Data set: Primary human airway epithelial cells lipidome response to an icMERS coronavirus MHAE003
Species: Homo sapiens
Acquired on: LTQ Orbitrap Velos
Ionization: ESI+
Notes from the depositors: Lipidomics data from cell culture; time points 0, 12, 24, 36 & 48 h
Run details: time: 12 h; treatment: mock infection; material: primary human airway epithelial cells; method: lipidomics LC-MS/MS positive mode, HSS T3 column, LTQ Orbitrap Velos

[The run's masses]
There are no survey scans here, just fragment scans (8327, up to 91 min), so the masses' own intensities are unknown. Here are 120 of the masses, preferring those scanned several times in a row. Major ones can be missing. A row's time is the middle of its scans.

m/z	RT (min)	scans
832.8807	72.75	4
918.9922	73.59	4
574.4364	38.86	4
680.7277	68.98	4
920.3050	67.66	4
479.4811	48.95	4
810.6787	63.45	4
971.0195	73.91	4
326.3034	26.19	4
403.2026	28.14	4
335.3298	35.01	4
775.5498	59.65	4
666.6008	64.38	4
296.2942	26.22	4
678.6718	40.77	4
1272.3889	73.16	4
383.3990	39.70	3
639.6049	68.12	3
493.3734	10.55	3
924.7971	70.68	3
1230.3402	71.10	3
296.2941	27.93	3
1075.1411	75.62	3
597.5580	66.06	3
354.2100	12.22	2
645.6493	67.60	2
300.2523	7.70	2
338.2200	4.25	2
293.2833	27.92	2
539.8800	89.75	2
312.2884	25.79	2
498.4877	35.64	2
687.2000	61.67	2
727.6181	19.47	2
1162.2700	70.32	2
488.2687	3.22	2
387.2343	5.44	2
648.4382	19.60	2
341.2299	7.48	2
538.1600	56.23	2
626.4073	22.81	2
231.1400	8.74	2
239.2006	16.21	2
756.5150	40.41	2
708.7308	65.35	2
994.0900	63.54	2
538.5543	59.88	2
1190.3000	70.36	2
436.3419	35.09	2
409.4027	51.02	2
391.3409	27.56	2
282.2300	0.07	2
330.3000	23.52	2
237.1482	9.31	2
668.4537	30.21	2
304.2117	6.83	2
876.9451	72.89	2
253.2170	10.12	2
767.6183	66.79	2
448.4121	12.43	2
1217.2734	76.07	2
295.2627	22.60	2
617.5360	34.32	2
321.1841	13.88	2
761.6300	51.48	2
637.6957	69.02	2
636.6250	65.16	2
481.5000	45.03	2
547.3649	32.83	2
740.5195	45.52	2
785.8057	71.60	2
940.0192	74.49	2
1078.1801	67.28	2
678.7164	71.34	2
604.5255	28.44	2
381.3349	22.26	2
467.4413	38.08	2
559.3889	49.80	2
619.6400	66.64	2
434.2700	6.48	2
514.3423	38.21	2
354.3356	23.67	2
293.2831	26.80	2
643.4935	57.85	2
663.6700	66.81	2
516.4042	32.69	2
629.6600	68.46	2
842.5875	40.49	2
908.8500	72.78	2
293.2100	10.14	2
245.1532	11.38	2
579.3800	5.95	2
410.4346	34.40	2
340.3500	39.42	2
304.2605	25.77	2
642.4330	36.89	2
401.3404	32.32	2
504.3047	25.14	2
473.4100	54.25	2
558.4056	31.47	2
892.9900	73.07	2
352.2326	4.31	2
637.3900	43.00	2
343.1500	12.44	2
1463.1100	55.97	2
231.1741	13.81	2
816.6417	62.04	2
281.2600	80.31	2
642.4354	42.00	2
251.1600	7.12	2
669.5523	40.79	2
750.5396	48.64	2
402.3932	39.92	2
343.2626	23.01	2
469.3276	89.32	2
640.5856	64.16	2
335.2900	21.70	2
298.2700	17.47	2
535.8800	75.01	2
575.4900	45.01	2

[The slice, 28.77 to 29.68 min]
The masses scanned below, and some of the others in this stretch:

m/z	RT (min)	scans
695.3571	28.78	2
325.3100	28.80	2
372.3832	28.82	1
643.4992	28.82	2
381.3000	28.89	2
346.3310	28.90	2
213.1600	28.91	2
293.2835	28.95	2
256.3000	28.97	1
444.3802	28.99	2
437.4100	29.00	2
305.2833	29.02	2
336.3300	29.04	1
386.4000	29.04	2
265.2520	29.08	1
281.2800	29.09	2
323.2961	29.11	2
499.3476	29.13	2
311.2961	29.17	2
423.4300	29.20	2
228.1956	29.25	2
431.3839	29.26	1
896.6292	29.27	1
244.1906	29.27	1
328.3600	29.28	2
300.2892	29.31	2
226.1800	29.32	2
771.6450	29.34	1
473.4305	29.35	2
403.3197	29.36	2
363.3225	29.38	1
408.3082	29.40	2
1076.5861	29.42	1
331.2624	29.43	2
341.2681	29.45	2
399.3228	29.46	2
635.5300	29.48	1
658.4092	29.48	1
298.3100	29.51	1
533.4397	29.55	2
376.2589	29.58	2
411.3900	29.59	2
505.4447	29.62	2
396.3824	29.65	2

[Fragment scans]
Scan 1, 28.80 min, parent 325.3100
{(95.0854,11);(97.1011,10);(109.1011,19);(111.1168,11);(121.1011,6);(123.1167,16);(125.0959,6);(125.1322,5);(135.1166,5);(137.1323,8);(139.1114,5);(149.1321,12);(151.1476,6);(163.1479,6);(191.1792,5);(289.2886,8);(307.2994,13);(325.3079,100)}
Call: Ion C21H41O2+, likely [M+H]+ of C21H40O2; structure open.

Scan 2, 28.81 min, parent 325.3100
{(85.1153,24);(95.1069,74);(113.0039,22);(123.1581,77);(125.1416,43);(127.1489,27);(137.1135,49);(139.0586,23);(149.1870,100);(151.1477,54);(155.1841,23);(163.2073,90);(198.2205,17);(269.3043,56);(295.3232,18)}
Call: The ion is C21H41O2+. A better scan would help confirm this. Some main peaks are unassigned, so the spectrum may be mixed.

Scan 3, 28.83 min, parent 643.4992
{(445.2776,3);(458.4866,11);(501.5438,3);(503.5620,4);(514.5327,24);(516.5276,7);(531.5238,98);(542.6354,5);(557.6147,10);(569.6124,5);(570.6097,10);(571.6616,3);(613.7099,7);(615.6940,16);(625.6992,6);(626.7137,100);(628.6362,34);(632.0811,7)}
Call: Likely inorganic or metal-containing ion.

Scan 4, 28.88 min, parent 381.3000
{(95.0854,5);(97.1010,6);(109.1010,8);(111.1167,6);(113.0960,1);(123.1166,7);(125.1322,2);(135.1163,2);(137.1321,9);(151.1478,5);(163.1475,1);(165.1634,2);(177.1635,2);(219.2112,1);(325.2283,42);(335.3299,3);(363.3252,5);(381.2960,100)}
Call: By mass alone: 137.1321 C10H17+, 123.1166 C9H15+, 111.1167 C8H15+, 109.1010 C8H13+, 97.1010 C7H13+.

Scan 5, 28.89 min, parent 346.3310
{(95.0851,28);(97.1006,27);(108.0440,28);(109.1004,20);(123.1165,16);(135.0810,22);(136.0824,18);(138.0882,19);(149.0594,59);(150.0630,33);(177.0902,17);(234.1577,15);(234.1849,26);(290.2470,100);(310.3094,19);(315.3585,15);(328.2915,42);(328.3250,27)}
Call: Mass differences fit 2 H2O to 310.3094. Tentative composition C20H44NO3+. A better scan would help confirm this.

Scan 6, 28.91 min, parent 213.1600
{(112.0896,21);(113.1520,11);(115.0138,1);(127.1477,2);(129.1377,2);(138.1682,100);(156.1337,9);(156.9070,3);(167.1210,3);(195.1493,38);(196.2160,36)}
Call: Mass differences fit H2O to 195.1493. The ion is C11H21N2O2+. A better scan would help confirm this. Some main peaks are unassigned, so the spectrum may be mixed.

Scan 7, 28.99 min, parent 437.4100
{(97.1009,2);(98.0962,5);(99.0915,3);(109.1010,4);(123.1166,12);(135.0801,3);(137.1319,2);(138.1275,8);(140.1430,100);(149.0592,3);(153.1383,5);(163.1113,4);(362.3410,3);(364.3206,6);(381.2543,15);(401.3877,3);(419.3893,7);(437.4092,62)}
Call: By mass alone: 140.1430 C9H18N+, 138.1275 C9H16N+, 123.1166 C9H15+. Ranked ion formulas (unconfirmed): C27H53N2O2+ 0.65. Top candidate: [M+H]+ of C27H52N2O2.

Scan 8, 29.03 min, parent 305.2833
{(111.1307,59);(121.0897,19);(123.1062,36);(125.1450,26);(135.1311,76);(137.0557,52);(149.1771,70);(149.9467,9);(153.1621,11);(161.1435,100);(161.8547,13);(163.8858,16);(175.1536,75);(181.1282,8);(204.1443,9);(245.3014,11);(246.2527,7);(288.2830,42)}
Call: The ion is C21H37O+. A better scan would help confirm this. Some main peaks are unassigned, so the spectrum may be mixed.

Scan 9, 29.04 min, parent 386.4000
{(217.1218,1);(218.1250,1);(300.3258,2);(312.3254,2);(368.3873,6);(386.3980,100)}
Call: Ranked ion formulas (unconfirmed): C24H52NO2+ 0.71. Top candidate: [M+H]+ of C24H51NO2.

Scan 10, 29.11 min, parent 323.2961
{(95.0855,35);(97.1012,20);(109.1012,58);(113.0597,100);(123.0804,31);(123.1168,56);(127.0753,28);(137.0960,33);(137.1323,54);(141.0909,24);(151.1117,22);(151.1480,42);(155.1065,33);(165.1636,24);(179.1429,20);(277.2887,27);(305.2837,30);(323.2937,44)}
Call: Ion C21H39O2+, likely [M+H]+ of C21H38O2; structure open.
Candidates for C21H38O2 [M+H]+, with the chance of each: 3-Hexadecyl-5-methylfuran-2(5H)-one, CCCCCCCCCCCCCCCCC1=CC(C)OC1=O 0.16; not listed 0.84

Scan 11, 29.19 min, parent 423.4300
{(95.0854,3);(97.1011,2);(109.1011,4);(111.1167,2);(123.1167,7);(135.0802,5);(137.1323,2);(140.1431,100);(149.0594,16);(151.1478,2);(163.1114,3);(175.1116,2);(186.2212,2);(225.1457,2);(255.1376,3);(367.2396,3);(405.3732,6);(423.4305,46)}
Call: Tentatively N-(2,2,6,6-tetramethylpiperidin-4-yl)octadecanamide, CCCCCCCCCCCCCCCCCC(=O)NC1CC(C)(C)NC(C)(C)C1 or a related isomer (C27H54N2O, [M+H]+). Likely class: Fatty Acyls.
Candidates for C27H54N2O [M+H]+, with the chance of each: N-(2,2,6,6-tetramethylpiperidin-4-yl)octadecanamide, CCCCCCCCCCCCCCCCCC(=O)NC1CC(C)(C)NC(C)(C)C1 0.48; not listed 0.52

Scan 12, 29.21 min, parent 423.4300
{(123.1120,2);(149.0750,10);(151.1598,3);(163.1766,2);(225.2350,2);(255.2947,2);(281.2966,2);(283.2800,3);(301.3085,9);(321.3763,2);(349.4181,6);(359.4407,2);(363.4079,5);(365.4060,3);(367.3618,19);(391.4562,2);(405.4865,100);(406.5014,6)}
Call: The ion is C27H55N2O+. A better scan would help confirm this. Some main peaks are unassigned, so the spectrum may be mixed.

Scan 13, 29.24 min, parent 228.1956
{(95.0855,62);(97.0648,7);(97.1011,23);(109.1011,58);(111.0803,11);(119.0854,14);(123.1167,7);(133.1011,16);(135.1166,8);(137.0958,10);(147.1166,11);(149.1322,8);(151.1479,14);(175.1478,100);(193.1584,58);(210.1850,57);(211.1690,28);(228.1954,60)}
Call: The ion is C13H26NO2+. Likely class: Fatty Acyls.

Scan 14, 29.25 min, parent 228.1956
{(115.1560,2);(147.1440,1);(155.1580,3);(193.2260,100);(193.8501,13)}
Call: The ion is C13H26NO2+. Some main peaks are unassigned, so the spectrum may be mixed.

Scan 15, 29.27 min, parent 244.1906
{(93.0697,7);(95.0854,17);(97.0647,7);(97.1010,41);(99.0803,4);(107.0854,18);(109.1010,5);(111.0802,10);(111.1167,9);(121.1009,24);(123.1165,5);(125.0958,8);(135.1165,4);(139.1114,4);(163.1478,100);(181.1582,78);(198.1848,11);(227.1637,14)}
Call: The ion is C13H26NO3+.

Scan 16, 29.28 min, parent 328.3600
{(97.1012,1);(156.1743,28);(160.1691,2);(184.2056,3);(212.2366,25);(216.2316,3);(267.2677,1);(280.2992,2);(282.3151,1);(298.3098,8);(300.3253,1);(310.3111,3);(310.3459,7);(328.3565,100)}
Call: Not annotated.

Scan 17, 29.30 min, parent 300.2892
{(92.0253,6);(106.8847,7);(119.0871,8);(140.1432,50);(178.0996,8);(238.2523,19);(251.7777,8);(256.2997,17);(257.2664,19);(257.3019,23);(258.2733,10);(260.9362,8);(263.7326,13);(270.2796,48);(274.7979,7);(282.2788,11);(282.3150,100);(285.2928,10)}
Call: Mass differences fit H2O to 282.2788, CH2O to 270.2796, CO2 to 256.2997. Tentative composition C18H38NO2+.

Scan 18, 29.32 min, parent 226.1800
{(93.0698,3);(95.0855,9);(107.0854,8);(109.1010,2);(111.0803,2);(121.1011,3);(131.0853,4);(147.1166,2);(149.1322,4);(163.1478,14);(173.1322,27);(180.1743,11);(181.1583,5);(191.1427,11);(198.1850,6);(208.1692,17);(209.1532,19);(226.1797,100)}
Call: The ion is C13H24NO2+.

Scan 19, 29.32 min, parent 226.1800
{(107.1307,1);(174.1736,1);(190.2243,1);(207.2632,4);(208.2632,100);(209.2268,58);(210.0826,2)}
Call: The ion is C13H24NO2+. A better scan would help confirm this. Some main peaks are unassigned, so the spectrum may be mixed.

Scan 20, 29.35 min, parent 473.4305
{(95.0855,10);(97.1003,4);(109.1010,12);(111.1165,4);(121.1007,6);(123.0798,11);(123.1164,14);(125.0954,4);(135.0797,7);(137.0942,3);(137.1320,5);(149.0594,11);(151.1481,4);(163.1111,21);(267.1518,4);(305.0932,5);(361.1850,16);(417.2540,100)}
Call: By mass alone: 137.1320 C10H17+, 123.1164 C9H15+, 121.1007 C9H13+, 109.1010 C8H13+, 95.0855 C7H11+.

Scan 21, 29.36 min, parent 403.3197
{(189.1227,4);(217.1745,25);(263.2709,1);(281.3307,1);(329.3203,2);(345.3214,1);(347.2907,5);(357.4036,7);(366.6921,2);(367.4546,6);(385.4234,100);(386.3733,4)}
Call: Tentative composition C26H43O3+. A better scan would help confirm this. Some main peaks are unassigned, so the spectrum may be mixed.

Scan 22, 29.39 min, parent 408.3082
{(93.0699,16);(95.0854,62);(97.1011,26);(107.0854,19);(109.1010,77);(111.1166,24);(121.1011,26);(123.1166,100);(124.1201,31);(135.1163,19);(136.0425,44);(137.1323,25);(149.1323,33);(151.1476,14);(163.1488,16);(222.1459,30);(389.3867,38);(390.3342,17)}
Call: Tentative composition C24H42NO4+. A better scan would help confirm this.
Candidates for C24H38O4 [M+NH4]+, with the chance of each: Dioctyl Phthalate, CCCCCCCCOC(=O)c1ccccc1C(=O)OCCCCCCCC 0.11; not listed 0.89

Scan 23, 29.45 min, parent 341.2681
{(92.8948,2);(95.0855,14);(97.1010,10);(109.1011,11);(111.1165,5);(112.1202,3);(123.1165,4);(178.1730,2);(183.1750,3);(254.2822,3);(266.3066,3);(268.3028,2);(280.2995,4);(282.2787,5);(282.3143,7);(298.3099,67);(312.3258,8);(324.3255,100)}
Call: Tentative composition C20H37O4+. This ion alone may not settle the call. Some main peaks are unassigned, so the spectrum may be mixed.

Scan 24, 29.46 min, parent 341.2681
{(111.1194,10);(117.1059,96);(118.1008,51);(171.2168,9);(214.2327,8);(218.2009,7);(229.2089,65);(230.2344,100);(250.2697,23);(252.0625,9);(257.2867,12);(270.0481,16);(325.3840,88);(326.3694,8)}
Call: Tentative composition C20H37O4+. This ion alone may not settle the call. Some main peaks are unassigned, so the spectrum may be mixed.

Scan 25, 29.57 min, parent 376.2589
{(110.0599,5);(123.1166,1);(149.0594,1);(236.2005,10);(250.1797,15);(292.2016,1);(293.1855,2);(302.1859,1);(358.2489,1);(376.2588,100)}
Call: Level 4: C21H33N3O3 | [M+H]+.

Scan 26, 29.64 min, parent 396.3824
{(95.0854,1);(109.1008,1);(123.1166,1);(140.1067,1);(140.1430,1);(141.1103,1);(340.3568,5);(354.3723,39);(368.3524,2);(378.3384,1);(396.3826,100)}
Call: The ion is C25H50NO2+.

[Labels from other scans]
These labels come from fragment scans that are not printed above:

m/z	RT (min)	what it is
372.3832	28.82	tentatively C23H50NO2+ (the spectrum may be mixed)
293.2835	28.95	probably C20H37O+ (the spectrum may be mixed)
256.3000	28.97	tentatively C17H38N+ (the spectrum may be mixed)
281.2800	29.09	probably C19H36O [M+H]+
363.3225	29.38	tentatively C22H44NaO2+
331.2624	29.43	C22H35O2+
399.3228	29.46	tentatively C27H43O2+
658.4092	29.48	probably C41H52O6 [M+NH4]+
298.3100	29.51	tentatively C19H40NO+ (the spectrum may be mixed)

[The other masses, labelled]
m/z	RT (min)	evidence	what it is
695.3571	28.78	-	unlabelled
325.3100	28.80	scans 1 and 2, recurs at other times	probably C21H40O2 [M+H]+ (perhaps background, or a peak's tail)
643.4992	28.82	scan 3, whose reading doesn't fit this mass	unlabelled
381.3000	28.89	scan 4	unlabelled
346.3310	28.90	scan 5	tentatively C20H44NO3+
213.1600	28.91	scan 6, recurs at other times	probably C11H21N2O2+ (the spectrum may be mixed) (perhaps background, or a peak's tail)
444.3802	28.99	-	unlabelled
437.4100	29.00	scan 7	unlabelled
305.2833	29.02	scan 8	probably C21H37O+ (the spectrum may be mixed)
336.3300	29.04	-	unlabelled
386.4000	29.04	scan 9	unlabelled
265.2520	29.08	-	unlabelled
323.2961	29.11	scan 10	probably C21H38O2 [M+H]+
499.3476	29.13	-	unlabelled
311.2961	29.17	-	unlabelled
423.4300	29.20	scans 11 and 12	tentatively N-(2,2,6,6-tetramethylpiperidin-4-yl)octadecanamide or an isomer, C27H54N2O [M+H]+, usually a lab contaminant
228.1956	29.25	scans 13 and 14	C13H26NO2+
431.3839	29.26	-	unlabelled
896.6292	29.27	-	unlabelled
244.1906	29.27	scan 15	C13H26NO3+
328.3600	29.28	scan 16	unlabelled
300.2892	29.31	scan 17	tentatively C18H38NO2+
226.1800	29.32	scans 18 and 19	C13H24NO2+
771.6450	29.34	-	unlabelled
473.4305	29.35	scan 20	unlabelled
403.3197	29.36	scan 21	tentatively C26H43O3+ (the spectrum may be mixed)
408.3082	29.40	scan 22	tentatively C24H42NO4+
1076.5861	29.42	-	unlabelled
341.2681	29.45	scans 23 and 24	tentatively C20H37O4+ (the spectrum may be mixed)
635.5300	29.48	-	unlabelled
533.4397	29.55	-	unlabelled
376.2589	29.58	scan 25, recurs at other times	probably C21H33N3O3 [M+H]+ (perhaps background, or a peak's tail)
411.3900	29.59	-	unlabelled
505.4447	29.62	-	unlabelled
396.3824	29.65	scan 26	C25H50NO2+